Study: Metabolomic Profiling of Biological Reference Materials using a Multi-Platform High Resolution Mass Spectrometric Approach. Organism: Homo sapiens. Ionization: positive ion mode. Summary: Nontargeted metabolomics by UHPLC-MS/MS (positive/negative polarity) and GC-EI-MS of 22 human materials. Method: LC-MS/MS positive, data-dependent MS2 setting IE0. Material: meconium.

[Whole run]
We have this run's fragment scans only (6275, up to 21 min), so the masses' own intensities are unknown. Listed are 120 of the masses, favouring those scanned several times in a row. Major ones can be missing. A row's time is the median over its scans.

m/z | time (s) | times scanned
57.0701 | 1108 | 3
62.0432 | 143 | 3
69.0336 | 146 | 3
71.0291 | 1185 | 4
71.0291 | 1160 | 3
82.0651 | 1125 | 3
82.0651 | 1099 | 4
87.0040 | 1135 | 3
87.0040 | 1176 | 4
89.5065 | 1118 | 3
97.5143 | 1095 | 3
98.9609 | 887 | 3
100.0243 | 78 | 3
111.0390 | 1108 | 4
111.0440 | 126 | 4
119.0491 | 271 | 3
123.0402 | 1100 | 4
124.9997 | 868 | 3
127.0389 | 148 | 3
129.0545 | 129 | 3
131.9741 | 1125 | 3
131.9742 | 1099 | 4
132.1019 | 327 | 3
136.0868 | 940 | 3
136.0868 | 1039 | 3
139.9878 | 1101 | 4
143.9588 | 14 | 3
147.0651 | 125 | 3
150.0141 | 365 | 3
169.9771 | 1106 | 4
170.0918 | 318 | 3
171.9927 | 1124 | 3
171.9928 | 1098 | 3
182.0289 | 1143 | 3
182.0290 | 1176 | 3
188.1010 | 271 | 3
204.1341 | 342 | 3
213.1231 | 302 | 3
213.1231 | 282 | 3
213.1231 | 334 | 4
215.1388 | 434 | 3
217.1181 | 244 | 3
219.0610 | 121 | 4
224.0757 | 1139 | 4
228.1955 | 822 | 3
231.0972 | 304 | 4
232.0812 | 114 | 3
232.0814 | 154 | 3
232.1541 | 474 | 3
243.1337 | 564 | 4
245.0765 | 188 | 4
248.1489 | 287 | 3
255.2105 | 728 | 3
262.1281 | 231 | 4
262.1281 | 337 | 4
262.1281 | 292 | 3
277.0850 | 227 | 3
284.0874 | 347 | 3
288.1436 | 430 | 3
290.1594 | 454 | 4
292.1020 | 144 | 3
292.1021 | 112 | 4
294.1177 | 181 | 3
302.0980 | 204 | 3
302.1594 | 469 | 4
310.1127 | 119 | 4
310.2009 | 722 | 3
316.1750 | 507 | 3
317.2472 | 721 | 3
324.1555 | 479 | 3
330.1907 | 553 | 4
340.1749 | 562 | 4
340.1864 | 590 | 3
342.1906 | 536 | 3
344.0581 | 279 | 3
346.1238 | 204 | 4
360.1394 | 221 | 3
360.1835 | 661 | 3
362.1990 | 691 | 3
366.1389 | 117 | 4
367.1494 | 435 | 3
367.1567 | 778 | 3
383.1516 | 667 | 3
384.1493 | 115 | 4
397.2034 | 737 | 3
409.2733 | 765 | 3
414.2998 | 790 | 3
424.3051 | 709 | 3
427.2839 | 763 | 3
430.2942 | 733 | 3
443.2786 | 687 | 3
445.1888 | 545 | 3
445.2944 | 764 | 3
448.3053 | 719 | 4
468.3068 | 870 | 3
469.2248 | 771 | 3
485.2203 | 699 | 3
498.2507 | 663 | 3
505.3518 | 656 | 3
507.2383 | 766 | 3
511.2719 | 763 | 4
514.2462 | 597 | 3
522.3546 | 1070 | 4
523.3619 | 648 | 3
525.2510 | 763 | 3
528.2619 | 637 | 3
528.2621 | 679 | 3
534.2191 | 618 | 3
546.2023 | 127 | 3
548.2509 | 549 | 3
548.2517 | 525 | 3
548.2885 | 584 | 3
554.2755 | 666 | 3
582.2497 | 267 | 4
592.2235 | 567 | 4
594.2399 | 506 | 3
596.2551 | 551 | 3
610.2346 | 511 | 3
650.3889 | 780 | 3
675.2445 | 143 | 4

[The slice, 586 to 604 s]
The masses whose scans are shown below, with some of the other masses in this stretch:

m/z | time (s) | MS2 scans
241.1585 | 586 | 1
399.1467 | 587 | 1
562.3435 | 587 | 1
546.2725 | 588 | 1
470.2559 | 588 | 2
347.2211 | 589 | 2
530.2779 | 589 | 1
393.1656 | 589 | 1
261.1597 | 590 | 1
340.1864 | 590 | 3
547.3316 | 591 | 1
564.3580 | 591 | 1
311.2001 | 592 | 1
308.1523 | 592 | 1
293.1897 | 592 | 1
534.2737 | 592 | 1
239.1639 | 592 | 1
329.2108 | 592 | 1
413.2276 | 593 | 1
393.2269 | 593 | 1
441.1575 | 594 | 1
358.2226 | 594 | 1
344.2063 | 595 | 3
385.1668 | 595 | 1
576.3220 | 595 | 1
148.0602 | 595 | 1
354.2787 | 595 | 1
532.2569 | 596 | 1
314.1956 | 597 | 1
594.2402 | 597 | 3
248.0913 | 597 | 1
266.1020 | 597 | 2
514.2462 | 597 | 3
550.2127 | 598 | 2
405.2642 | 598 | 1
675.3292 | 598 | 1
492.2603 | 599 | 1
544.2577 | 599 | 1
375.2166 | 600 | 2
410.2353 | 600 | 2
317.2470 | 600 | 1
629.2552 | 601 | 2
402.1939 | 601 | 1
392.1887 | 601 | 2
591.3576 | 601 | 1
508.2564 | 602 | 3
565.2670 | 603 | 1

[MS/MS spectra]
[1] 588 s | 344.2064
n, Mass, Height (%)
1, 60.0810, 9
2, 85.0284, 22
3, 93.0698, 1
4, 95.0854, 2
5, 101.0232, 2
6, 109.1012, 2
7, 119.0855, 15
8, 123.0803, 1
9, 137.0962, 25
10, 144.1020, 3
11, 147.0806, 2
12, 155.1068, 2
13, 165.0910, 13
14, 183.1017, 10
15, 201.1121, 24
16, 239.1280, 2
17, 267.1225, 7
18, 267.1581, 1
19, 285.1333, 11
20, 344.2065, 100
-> acylcarnitine; CAR 10:2;O2; C17H29NO6; [M+H]+.
Fragment ions:
  344.2065 C17H30NO6+ precursor
  285.1333 C14H21O6+ (C3H9N lost)
  267.1581 C15H23O4+ (C2H7NO2 lost)
  267.1225 C14H19O5+
  239.1280 C13H19O4+
  201.1121 C10H17O4+
  183.1017 C10H15O3+
  165.0910 C10H13O2+
  155.1068 C9H15O2+
  147.0806 C10H11O+
  144.1020 C7H14NO2+
  137.0962 C9H13O+
  123.0803 C8H11O+
  119.0855 C9H11+
  109.1012 C8H13+
  101.0232 C4H5O3+
  95.0854 C7H11+
  93.0698 C7H9+
  85.0284 C4H5O2+
  60.0810 C3H10N+

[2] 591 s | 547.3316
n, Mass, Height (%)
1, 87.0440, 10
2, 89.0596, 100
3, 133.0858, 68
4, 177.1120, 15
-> Likely dodecaethylene glycol, OCCOCCOCCOCCOCCOCCOCCOCCOCCOCCOCCOCCO (C24H50O13, [M+H]+).
Fragment ions:
  177.1120 C8H17O4+ (*CCOCCOCCOCCO)
  133.0858 C6H13O3+ (*CCOCCOCCO)
  89.0596 C4H9O2+ (*CCOCCO)
  87.0440 C4H7O2+
Ranked candidates for C24H50O13 [M+H]+:
  dodecaethylene glycol, OCCOCCOCCOCCOCCOCCOCCOCCOCCOCCOCCOCCO, p=0.84
  other, p=0.16

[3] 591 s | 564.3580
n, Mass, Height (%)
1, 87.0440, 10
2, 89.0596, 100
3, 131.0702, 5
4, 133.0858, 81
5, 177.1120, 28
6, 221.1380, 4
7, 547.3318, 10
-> Appears at about the same time as scan 2, and the two masses fit one molecule, C24H50O13, as [M+H]+ there and [M+NH4]+ here. [M+NH4]+, C24H50O13, OCCOCCOCCOCCOCCOCCOCCOCCOCCOCCOCCOCCO, dodecaethylene glycol [level 2].
Fragment ions:
  547.3318 C24H51O13+ (NH3 lost)
  221.1380 C10H21O5+ (*CCOCCOCCOCCOCCO)
  177.1120 C8H17O4+ (*CCOCCOCCOCCO)
  133.0858 C6H13O3+ (*CCOCCOCCO)
  131.0702 C6H11O3+
  89.0596 C4H9O2+ (*CCOCCO)
  87.0440 C4H7O2+

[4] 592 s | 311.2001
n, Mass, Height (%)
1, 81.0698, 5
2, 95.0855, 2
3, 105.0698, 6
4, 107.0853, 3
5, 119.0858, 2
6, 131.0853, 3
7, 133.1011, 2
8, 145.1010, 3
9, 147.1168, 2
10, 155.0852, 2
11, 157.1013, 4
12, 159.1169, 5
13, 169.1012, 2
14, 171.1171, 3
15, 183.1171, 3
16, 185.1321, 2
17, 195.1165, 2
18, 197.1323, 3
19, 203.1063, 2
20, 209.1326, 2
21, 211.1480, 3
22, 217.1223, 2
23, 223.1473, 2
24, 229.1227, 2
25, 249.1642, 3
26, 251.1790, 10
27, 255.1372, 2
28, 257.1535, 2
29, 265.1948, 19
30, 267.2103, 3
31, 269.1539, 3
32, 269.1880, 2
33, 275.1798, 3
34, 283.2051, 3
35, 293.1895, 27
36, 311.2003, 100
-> Composition C21H27O2+; not identified further.
Fragment ions:
  311.2003 C21H27O2+ precursor
  293.1895 C21H25O+ (H2O lost)
  283.2051 C20H27O+ (CO lost)
  275.1798 C21H23+ (2 H2O lost)
  269.1539 C18H21O2+ (C3H6 lost)
  267.2103 C20H27+ (CO2 lost)
  265.1948 C20H25+ (CH2O2 lost)
  257.1535 C17H21O2+ (C4H6 lost)
  255.1372 C17H19O2+ (C4H8 lost)
  251.1790 C19H23+ (C2H4O2 lost)
  249.1642 C19H21+ (C2H6O2 lost)
  229.1227 C15H17O2+ (C6H10 lost)
  223.1473 C17H19+ (C4H8O2 lost)
  217.1223 C14H17O2+ (C7H10 lost)
  211.1480 C16H19+
  209.1326 C16H17+
  203.1063 C13H15O2+
  197.1323 C15H17+
  195.1165 C15H15+
  185.1321 C14H17+
  183.1171 C14H15+
  171.1171 C13H15+
  169.1012 C13H13+
  159.1169 C12H15+
  157.1013 C12H13+
  155.0852 C12H11+
  147.1168 C11H15+
  145.1010 C11H13+
  133.1011 C10H13+
  131.0853 C10H11+
  119.0858 C9H11+
  107.0853 C8H11+
  105.0698 C8H9+
  95.0855 C7H11+
  81.0698 C6H9+

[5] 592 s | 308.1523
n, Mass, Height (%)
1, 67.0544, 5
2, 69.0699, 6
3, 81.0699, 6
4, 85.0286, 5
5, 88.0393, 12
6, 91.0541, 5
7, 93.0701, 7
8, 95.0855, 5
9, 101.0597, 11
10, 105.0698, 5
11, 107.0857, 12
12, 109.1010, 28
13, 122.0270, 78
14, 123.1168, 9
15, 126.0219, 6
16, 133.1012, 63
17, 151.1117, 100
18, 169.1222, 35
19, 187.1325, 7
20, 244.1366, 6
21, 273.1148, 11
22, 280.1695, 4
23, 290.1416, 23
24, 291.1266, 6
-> C13H26NO5S+; most likely C13H25NO5S as [M+H]+. No structure assigned.
Fragment ions:
  291.1266 C13H23O5S+ (NH3 lost)
  290.1416 C13H24NO4S+ (H2O lost)
  273.1148 C13H21O4S+ (H2O + NH3 lost)
  244.1366 C12H22NO2S+ (CH2O2 + H2O lost)
  187.1325 C10H19O3+
  169.1222 C10H17O2+
  151.1117 C10H15O+
  133.1012 C10H13+
  126.0219 C2H8NO3S+
  123.1168 C9H15+
  122.0270 C3H8NO2S+
  109.1010 C8H13+
  107.0857 C8H11+
  105.0698 C8H9+
  101.0597 C5H9O2+
  95.0855 C7H11+
  93.0701 C7H9+
  91.0541 C7H7+
  88.0393 C3H6NO2+
  85.0286 C4H5O2+
  81.0699 C6H9+
  69.0699 C5H9+
  67.0544 C5H7+
Ranked candidates for C13H25NO5S [M+H]+:
  NC(CSC(CCCCCCCO)CC(=O)O)C(=O)O (in silico), p=0.10
  other, p=0.90

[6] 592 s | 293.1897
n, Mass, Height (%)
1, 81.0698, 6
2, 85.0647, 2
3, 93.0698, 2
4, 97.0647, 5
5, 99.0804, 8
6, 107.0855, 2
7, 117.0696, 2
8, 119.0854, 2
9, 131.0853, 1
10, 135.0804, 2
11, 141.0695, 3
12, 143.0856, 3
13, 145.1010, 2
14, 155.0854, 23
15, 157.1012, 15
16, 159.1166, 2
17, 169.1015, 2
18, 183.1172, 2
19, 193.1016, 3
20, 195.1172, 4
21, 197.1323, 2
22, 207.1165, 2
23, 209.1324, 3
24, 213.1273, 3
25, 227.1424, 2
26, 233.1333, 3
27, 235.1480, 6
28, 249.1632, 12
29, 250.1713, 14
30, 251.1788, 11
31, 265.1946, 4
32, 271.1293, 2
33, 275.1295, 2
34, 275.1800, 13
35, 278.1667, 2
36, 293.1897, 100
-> Composition C21H25O+; not identified further.
Fragment ions:
  293.1897 C21H25O+ precursor
  275.1800 C21H23+ (H2O lost)
  265.1946 C20H25+ (CO lost)
  251.1788 C19H23+ (C2H2O lost)
  250.1713 C19H22+•
  249.1632 C19H21+ (C2H4O lost)
  235.1480 C18H19+ (C3H6O lost)
  233.1333 C18H17+ (C3H8O lost)
  227.1424 C16H19O+ (C5H6 lost)
  213.1273 C15H17O+ (C6H8 lost)
  209.1324 C16H17+ (C5H8O lost)
  207.1165 C16H15+ (C5H10O lost)
  197.1323 C15H17+ (C6H8O lost)
  195.1172 C15H15+ (C6H10O lost)
  193.1016 C15H13+
  183.1172 C14H15+
  169.1015 C13H13+
  159.1166 C12H15+
  157.1012 C12H13+
  155.0854 C12H11+
  145.1010 C11H13+
  143.0856 C11H11+
  141.0695 C11H9+
  135.0804 C9H11O+
  131.0853 C10H11+
  119.0854 C9H11+
  117.0696 C9H9+
  107.0855 C8H11+
  99.0804 C6H11O+
  97.0647 C6H9O+
  93.0698 C7H9+
  85.0647 C5H9O+
  81.0698 C6H9+

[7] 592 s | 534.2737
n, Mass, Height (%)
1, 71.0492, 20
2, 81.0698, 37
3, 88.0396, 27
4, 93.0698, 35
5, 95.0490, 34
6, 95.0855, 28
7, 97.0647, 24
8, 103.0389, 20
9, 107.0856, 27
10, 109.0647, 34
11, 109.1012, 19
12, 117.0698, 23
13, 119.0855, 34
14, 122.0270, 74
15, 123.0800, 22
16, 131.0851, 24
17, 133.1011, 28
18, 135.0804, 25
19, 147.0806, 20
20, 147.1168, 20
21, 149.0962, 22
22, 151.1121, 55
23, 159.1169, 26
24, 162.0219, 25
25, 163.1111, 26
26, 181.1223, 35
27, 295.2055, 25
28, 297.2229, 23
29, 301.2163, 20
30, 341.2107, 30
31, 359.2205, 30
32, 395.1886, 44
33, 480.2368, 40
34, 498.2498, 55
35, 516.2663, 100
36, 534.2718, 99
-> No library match. Formula: undetermined. Fragments with one fitting formula: 159.1169 C12H15+, 151.1121 C10H15O+, 149.0962 C10H13O+, 147.1168 C11H15+, 135.0804 C9H11O+, 133.1011 C10H13+, 131.0851 C10H11+, 119.0855 C9H11+, 117.0698 C9H9+, 109.1012 C8H13+, 109.0647 C7H9O+, 107.0856 C8H11+, 103.0389 C4H7O3+, 97.0647 C6H9O+, 95.0855 C7H11+, 95.0490 C6H7O+, 93.0698 C7H9+, 88.0396 C3H6NO2+, 81.0698 C6H9+, 71.0492 C4H7O+.

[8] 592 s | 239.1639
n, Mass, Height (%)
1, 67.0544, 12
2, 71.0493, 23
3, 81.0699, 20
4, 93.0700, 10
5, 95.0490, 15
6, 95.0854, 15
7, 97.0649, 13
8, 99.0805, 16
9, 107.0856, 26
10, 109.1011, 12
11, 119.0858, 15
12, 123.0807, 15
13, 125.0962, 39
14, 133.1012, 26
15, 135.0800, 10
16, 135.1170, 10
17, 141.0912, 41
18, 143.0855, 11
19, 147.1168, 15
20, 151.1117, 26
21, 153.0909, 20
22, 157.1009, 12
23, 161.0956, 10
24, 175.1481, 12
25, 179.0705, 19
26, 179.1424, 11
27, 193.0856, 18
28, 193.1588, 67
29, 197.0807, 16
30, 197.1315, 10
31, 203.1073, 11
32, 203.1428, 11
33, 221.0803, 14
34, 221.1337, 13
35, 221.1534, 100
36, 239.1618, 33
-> Composition C14H23O3+; not identified further.
Fragment ions:
  239.1618 C14H23O3+ precursor
  221.1534 C14H21O2+ (H2O lost)
  203.1428 C14H19O+ (2 H2O lost)
  193.1588 C13H21O+ (CH2O2 lost)
  179.1424 C12H19O+ (C2H4O2 lost)
  175.1481 C13H19+ (CH2O2 + H2O lost)
  161.0956 C11H13O+
  157.1009 C12H13+
  153.0909 C9H13O2+ (C5H10O lost)
  151.1117 C10H15O+ (C4H8O2 lost)
  147.1168 C11H15+ (C3H8O3 lost)
  143.0855 C11H11+
  141.0912 C8H13O2+ (C6H10O lost)
  135.1170 C10H15+
  135.0800 C9H11O+
  133.1012 C10H13+
  125.0962 C8H13O+
  123.0807 C8H11O+
  119.0858 C9H11+
  109.1011 C8H13+
  107.0856 C8H11+
  99.0805 C6H11O+
  97.0649 C6H9O+
  95.0854 C7H11+
  95.0490 C6H7O+
  93.0700 C7H9+
  81.0699 C6H9+
  71.0493 C4H7O+
  67.0544 C5H7+

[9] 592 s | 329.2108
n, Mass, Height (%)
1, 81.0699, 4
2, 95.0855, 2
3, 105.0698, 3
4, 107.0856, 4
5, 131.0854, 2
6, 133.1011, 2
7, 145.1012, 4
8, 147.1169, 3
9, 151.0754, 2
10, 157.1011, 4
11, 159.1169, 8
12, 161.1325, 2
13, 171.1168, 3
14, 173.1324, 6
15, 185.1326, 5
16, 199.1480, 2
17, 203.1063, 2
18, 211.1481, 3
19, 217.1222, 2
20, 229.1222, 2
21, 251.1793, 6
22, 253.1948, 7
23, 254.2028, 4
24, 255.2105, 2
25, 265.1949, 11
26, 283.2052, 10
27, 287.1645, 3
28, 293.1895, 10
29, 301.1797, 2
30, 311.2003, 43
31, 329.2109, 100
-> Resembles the [M+H-H2O]+ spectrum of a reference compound (CC1(C(=O)O)CCCC2(C)C1CCC13CC(CCC21)C1(CO)OC31, m/z 317.2111); the precursor differs by +C. Ion formula C21H29O3+. The link is tentative.
Fragment ions:
  329.2109 C21H29O3+ precursor
  311.2003 C21H27O2+ (H2O lost)
  293.1895 C21H25O+ (2 H2O lost)
  283.2052 C20H27O+ (CH2O2 lost)
  265.1949 C20H25+ (CH2O2 + H2O lost)
  255.2105 C19H27+ (C2H2O3 lost)
  253.1948 C19H25+ (C2H4O3 lost)
  217.1222 C14H17O2+
  211.1481 C16H19+
  199.1480 C15H19+
  185.1326 C14H17+
  173.1324 C13H17+
  171.1168 C13H15+
  159.1169 C12H15+
  157.1011 C12H13+
  147.1169 C11H15+
  145.1012 C11H13+
  133.1011 C10H13+
  131.0854 C10H11+
  107.0856 C8H11+
  105.0698 C8H9+
  95.0855 C7H11+
  81.0699 C6H9+

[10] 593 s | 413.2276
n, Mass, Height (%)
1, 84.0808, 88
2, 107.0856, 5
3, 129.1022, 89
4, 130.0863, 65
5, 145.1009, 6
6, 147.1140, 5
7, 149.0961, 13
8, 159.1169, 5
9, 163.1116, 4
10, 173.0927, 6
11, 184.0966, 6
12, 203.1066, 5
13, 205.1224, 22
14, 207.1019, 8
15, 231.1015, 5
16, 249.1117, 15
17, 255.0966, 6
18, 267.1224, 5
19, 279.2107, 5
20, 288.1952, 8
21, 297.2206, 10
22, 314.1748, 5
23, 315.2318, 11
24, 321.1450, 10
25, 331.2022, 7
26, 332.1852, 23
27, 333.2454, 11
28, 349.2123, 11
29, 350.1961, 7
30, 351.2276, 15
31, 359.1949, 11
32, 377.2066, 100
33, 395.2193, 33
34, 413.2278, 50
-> C20H33N2O7+; most likely C20H32N2O7 as [M+H]+. No structure assigned.
Fragment ions:
  413.2278 C20H33N2O7+ precursor
  377.2066 C20H29N2O5+ (2 H2O lost)
  359.1949 C20H27N2O4+ (3 H2O lost)
  351.2276 C19H31N2O4+ (CH2O3 lost)
  350.1961 C19H28NO5+ (CH5NO2 lost)
  349.2123 C19H29N2O4+ (CH2O2 + H2O lost)
  332.1852 C19H26NO4+
  331.2022 C19H27N2O3+
  314.1748 C19H24NO3+
  288.1952 C18H26NO2+
  267.1224 C14H19O5+
  255.0966 C11H15N2O5+
  249.1117 C14H17O4+
  207.1019 C12H15O3+
  205.1224 C13H17O2+
  203.1066 C13H15O2+
  184.0966 C9H14NO3+
  173.0927 C7H13N2O3+
  163.1116 C11H15O+
  159.1169 C12H15+
  149.0961 C10H13O+
  145.1009 C11H13+
  130.0863 C6H12NO2+
  129.1022 C6H13N2O+
  107.0856 C8H11+
  84.0808 C5H10N+
Ranked candidates for C20H32N2O7 [M+H]+:
  Cc1c(CCCC(C)O)oc(CCC(=O)NC(CCCCN)C(=O)O)c1C(=O)O (in silico), p=0.13
  other, p=0.87

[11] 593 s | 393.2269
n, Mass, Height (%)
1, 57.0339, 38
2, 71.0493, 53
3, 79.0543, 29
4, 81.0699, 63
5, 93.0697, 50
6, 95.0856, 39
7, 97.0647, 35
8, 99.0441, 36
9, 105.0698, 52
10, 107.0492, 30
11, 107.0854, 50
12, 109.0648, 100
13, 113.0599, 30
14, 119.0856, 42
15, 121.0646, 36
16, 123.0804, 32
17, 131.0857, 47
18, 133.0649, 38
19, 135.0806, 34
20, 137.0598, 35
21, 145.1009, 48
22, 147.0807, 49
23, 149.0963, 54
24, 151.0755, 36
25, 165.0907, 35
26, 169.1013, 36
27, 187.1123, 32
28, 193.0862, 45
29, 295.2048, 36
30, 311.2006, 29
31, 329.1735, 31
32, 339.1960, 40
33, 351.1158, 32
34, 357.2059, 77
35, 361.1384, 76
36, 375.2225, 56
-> C22H33O6+; most likely C22H32O6 as [M+H]+. No structure assigned.
Fragment ions:
  357.2059 C22H29O4+ (2 H2O lost)
  339.1960 C22H27O3+ (3 H2O lost)
  329.1735 C20H25O4+
  311.2006 C21H27O2+
  295.2048 C21H27O+
  193.0862 C11H13O3+
  187.1123 C13H15O+
  169.1013 C13H13+
  165.0907 C10H13O2+
  151.0755 C9H11O2+
  149.0963 C10H13O+
  147.0807 C10H11O+
  145.1009 C11H13+
  137.0598 C8H9O2+
  135.0806 C9H11O+
  133.0649 C9H9O+
  131.0857 C10H11+
  123.0804 C8H11O+
  121.0646 C8H9O+
  119.0856 C9H11+
  113.0599 C6H9O2+
  109.0648 C7H9O+
  107.0854 C8H11+
  107.0492 C7H7O+
  105.0698 C8H9+
  99.0441 C5H7O2+
  97.0647 C6H9O+
  95.0856 C7H11+
  93.0697 C7H9+
  81.0699 C6H9+
  79.0543 C6H7+
  71.0493 C4H7O+
  57.0339 C3H5O+

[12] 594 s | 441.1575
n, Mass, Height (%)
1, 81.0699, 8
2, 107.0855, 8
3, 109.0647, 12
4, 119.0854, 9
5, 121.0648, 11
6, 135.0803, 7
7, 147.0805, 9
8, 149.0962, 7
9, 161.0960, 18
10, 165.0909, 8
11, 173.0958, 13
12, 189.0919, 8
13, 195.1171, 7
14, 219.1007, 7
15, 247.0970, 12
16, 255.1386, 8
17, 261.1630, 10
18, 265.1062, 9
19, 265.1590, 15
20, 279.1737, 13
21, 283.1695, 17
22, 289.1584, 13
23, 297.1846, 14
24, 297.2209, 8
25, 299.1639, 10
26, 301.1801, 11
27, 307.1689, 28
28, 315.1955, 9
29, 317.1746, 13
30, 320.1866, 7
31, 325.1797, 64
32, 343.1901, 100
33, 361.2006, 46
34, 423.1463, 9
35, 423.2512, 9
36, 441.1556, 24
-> C21H29O8S+; most likely C21H28O8S as [M+H]+. No structure assigned.
Fragment ions:
  441.1556 C21H29O8S+ precursor
  423.1463 C21H27O7S+ (H2O lost)
  361.2006 C21H29O5+ (SO3 lost)
  343.1901 C21H27O4+ (H2O4S lost)
  317.1746 C19H25O4+
  315.1955 C20H27O3+
  301.1801 C19H25O3+
  299.1639 C19H23O3+
  297.1846 C20H25O2+
  283.1695 C19H23O2+
  279.1737 C20H23O+
  265.1590 C19H21O+
  265.1062 C14H17O5+
  261.1630 C20H21+
  255.1386 C17H19O2+
  247.0970 C14H15O4+
  219.1007 C13H15O3+
  195.1171 C15H15+
  189.0919 C12H13O2+
  173.0958 C12H13O+
  165.0909 C10H13O2+
  161.0960 C11H13O+
  149.0962 C10H13O+
  147.0805 C10H11O+
  135.0803 C9H11O+
  121.0648 C8H9O+
  119.0854 C9H11+
  109.0647 C7H9O+
  107.0855 C8H11+
  81.0699 C6H9+
Ranked candidates for C21H28O8S [M+H]+:
  Cortisone sulfate, CC12CCC(=O)C=C1CCC1C2C(=O)CC2(C)C1CCC2(O)C(=O)COS(=O)(=O)O, p=0.39
  CC12CCC(=O)C=C1CCC1C2C(O)CC2(C=O)C(C(=O)COS(=O)(=O)O)CCC12, p=0.15
  CC12C=CC(=O)C=C1CCC1C2C(O)CC2(C)C1CCC2(OS(=O)(=O)O)C(=O)CO, p=0.04
  other, p=0.42

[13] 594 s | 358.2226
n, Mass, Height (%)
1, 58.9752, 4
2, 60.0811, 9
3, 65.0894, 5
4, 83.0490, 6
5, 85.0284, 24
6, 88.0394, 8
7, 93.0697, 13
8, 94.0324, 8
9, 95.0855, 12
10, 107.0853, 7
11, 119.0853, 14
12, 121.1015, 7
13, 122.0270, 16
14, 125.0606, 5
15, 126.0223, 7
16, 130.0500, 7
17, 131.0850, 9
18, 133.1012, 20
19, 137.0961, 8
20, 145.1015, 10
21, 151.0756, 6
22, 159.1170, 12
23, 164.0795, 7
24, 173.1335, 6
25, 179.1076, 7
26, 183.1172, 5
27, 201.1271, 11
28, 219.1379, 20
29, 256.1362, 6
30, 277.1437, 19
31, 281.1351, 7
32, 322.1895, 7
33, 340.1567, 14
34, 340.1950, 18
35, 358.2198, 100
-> Level 3: CAR 11:2;O2 | C18H31NO6 | [M+H]+. The places of the oxygens and of any double bond are not determined.
Fragment ions:
  358.2198 C18H32NO6+ precursor
  277.1437 C16H21O4+
  183.1172 C14H15+
  179.1076 C11H15O2+
  159.1170 C12H15+
  151.0756 C9H11O2+
  145.1015 C11H13+
  137.0961 C9H13O+
  133.1012 C10H13+
  131.0850 C10H11+
  130.0500 C5H8NO3+
  125.0606 C7H9O2+
  121.1015 C9H13+
  119.0853 C9H11+
  107.0853 C8H11+
  95.0855 C7H11+
  93.0697 C7H9+
  88.0394 C3H6NO2+
  85.0284 C4H5O2+
  83.0490 C5H7O+
  60.0811 C3H10N+

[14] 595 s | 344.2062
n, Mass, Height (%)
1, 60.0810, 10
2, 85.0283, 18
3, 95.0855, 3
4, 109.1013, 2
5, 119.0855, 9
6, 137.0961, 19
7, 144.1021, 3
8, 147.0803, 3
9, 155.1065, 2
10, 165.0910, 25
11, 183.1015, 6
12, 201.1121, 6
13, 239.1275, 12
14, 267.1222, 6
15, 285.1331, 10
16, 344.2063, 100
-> CAR 10:2;O2, C17H29NO6, [M+H]+; acylcarnitine by its class-specific fragments. The places of the oxygens and of any double bond are not determined.
Fragment ions:
  344.2063 C17H30NO6+ precursor
  285.1331 C14H21O6+ (C3H9N lost)
  267.1222 C14H19O5+
  239.1275 C13H19O4+
  201.1121 C10H17O4+
  183.1015 C10H15O3+
  165.0910 C10H13O2+
  155.1065 C9H15O2+
  147.0803 C10H11O+
  144.1021 C7H14NO2+
  137.0961 C9H13O+
  119.0855 C9H11+
  109.1013 C8H13+
  95.0855 C7H11+
  85.0283 C4H5O2+
  60.0810 C3H10N+

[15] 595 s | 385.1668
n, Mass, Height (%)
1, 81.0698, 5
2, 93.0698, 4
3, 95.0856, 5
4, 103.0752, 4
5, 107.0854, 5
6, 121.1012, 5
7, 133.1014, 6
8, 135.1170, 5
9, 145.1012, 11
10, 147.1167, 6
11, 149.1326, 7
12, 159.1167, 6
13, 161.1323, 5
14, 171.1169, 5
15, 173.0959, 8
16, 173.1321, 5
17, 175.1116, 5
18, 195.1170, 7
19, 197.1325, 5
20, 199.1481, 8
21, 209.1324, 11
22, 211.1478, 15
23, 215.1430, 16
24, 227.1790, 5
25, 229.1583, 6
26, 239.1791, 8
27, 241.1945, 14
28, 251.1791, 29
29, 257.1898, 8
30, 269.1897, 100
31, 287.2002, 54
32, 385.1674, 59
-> C19H29O6S+; most likely C19H28O6S as [M+H]+. No structure assigned.

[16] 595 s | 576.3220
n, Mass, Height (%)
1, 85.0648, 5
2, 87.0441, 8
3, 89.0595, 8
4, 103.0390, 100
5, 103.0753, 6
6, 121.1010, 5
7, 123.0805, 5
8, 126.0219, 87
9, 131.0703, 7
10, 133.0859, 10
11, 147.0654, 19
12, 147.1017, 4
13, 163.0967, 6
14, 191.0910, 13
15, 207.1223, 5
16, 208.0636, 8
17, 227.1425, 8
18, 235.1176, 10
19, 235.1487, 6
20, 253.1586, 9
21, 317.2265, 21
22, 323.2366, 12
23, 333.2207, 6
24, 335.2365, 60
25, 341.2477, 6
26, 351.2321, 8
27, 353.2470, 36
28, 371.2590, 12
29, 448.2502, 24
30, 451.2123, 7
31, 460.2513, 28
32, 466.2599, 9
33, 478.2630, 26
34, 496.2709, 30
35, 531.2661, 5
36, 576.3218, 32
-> Best ion formula, uncertain: C24H50NO14+. This scan alone may not settle the call.

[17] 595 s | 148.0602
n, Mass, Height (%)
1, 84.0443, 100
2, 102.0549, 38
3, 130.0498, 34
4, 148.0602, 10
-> glutamic acid, C5H9NO4, [M+H]+, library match (level 2). SMILES NC(CCC(=O)O)C(=O)O Stereochemistry is not determined.
Fragment ions:
  148.0602 C5H10NO4+ precursor
  130.0498 C5H8NO3+ (H2O lost)
  102.0549 C4H8NO2+ (CH2O2 lost)
  84.0443 C4H6NO+ (CH2O2 + H2O lost)

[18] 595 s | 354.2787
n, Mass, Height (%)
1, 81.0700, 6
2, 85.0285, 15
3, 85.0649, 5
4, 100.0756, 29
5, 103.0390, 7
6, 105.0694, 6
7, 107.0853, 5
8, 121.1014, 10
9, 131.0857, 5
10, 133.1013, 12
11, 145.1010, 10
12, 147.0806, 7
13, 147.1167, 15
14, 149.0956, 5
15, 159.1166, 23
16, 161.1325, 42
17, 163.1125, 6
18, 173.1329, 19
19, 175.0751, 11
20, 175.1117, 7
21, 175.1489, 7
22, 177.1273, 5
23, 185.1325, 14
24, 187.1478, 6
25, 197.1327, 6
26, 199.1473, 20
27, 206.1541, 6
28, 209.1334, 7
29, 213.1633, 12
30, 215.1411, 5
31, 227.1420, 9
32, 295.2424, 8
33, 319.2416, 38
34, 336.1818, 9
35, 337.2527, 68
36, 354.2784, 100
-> C24H36NO+; most likely C24H39NO3 as [M+H-2H2O]+. No structure assigned.
Fragment ions:
  354.2784 C24H36NO+ precursor
  337.2527 C24H33O+ (NH3 lost)
  319.2416 C24H31+ (H2O + NH3 lost)
  295.2424 C22H31+ (C2H5NO lost)
  227.1420 C16H19O+
  213.1633 C16H21+
  206.1541 C13H20NO+
  199.1473 C15H19+
  197.1327 C15H17+
  187.1478 C14H19+
  185.1325 C14H17+
  177.1273 C12H17O+
  175.1489 C13H19+
  175.1117 C12H15O+
  173.1329 C13H17+
  163.1125 C11H15O+
  161.1325 C12H17+
  159.1166 C12H15+
  149.0956 C10H13O+
  147.1167 C11H15+
  147.0806 C10H11O+
  145.1010 C11H13+
  133.1013 C10H13+
  131.0857 C10H11+
  121.1014 C9H13+
  107.0853 C8H11+
  105.0694 C8H9+
  100.0756 C5H10NO+
  85.0649 C5H9O+
  81.0700 C6H9+

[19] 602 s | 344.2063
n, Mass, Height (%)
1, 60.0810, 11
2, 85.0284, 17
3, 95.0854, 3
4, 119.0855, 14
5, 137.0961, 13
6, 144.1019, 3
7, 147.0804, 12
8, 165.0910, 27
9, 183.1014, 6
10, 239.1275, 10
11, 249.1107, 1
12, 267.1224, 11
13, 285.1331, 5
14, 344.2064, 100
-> Level 3: CAR 10:2;O2 | C17H29NO6 | [M+H]+. Only the carbons, unsaturation and extra oxygens of the chain are known.
Fragment ions:
  344.2064 C17H30NO6+ precursor
  285.1331 C14H21O6+ (C3H9N lost)
  267.1224 C14H19O5+
  239.1275 C13H19O4+
  183.1014 C10H15O3+
  165.0910 C10H13O2+
  147.0804 C10H11O+
  144.1019 C7H14NO2+
  137.0961 C9H13O+
  119.0855 C9H11+
  95.0854 C7H11+
  85.0284 C4H5O2+
  60.0810 C3H10N+

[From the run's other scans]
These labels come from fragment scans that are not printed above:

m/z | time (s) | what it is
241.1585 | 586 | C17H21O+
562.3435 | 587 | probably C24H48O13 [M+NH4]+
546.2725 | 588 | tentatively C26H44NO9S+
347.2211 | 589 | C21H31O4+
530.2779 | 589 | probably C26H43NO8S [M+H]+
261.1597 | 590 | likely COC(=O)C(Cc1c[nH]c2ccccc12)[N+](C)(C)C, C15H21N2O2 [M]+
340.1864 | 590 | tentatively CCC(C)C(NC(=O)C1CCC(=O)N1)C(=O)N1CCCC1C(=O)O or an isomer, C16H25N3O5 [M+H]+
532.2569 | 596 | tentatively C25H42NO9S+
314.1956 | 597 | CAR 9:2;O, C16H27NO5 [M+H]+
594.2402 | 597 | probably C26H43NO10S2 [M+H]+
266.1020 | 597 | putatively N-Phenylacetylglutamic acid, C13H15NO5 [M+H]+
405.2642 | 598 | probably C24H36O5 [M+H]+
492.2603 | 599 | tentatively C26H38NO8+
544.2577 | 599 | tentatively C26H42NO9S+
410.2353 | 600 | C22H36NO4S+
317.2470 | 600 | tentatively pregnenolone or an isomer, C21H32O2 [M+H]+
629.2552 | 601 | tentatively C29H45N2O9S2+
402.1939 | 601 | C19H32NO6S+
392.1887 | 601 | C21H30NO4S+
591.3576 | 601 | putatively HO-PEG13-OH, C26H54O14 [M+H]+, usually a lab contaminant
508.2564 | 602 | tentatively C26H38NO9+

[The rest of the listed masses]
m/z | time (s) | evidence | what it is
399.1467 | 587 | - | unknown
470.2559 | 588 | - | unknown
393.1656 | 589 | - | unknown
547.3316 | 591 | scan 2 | likely dodecaethylene glycol, C24H50O13 [M+H]+, usually a lab contaminant
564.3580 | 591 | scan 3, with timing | probably [M+NH4]+ of the molecule that gives 547.3316 (likely dodecaethylene glycol), usually a lab contaminant
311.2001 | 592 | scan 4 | C21H27O2+
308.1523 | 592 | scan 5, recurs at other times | probably C13H25NO5S [M+H]+ (perhaps background, or a peak's tail)
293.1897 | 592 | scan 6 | C21H25O+
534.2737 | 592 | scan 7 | unknown
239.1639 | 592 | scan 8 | C14H23O3+
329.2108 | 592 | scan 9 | C21H29O3+
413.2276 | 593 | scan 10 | probably C20H32N2O7 [M+H]+
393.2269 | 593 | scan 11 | probably C22H32O6 [M+H]+
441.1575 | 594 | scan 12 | probably C21H28O8S [M+H]+
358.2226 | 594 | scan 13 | CAR 11:2;O2, C18H31NO6 [M+H]+
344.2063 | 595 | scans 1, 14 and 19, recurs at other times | CAR 10:2;O2, C17H29NO6 [M+H]+ (perhaps background, or a peak's tail)
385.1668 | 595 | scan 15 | probably C19H28O6S [M+H]+
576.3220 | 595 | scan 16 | tentatively C24H50NO14+
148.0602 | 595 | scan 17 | putatively glutamic acid, C5H9NO4 [M+H]+
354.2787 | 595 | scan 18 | probably C24H39NO3 [M+H-2H2O]+
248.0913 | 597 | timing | probably [M+H-H2O]+ of the molecule that gives 266.1020 (putatively N-Phenylacetylglutamic acid)
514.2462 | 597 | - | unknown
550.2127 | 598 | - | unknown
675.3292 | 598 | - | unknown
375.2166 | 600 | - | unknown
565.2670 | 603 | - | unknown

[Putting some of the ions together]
- At 591 s, 2 masses probably come from one molecule, likely dodecaethylene glycol (C24H50O13), usually a lab contaminant: 547.3316 [M+H]+ and 564.3580 [M+NH4]+.
- At 597 s, 2 masses probably come from one molecule, putatively N-Phenylacetylglutamic acid (C13H15NO5): 266.1020 [M+H]+ and 248.0913 [M+H-H2O]+.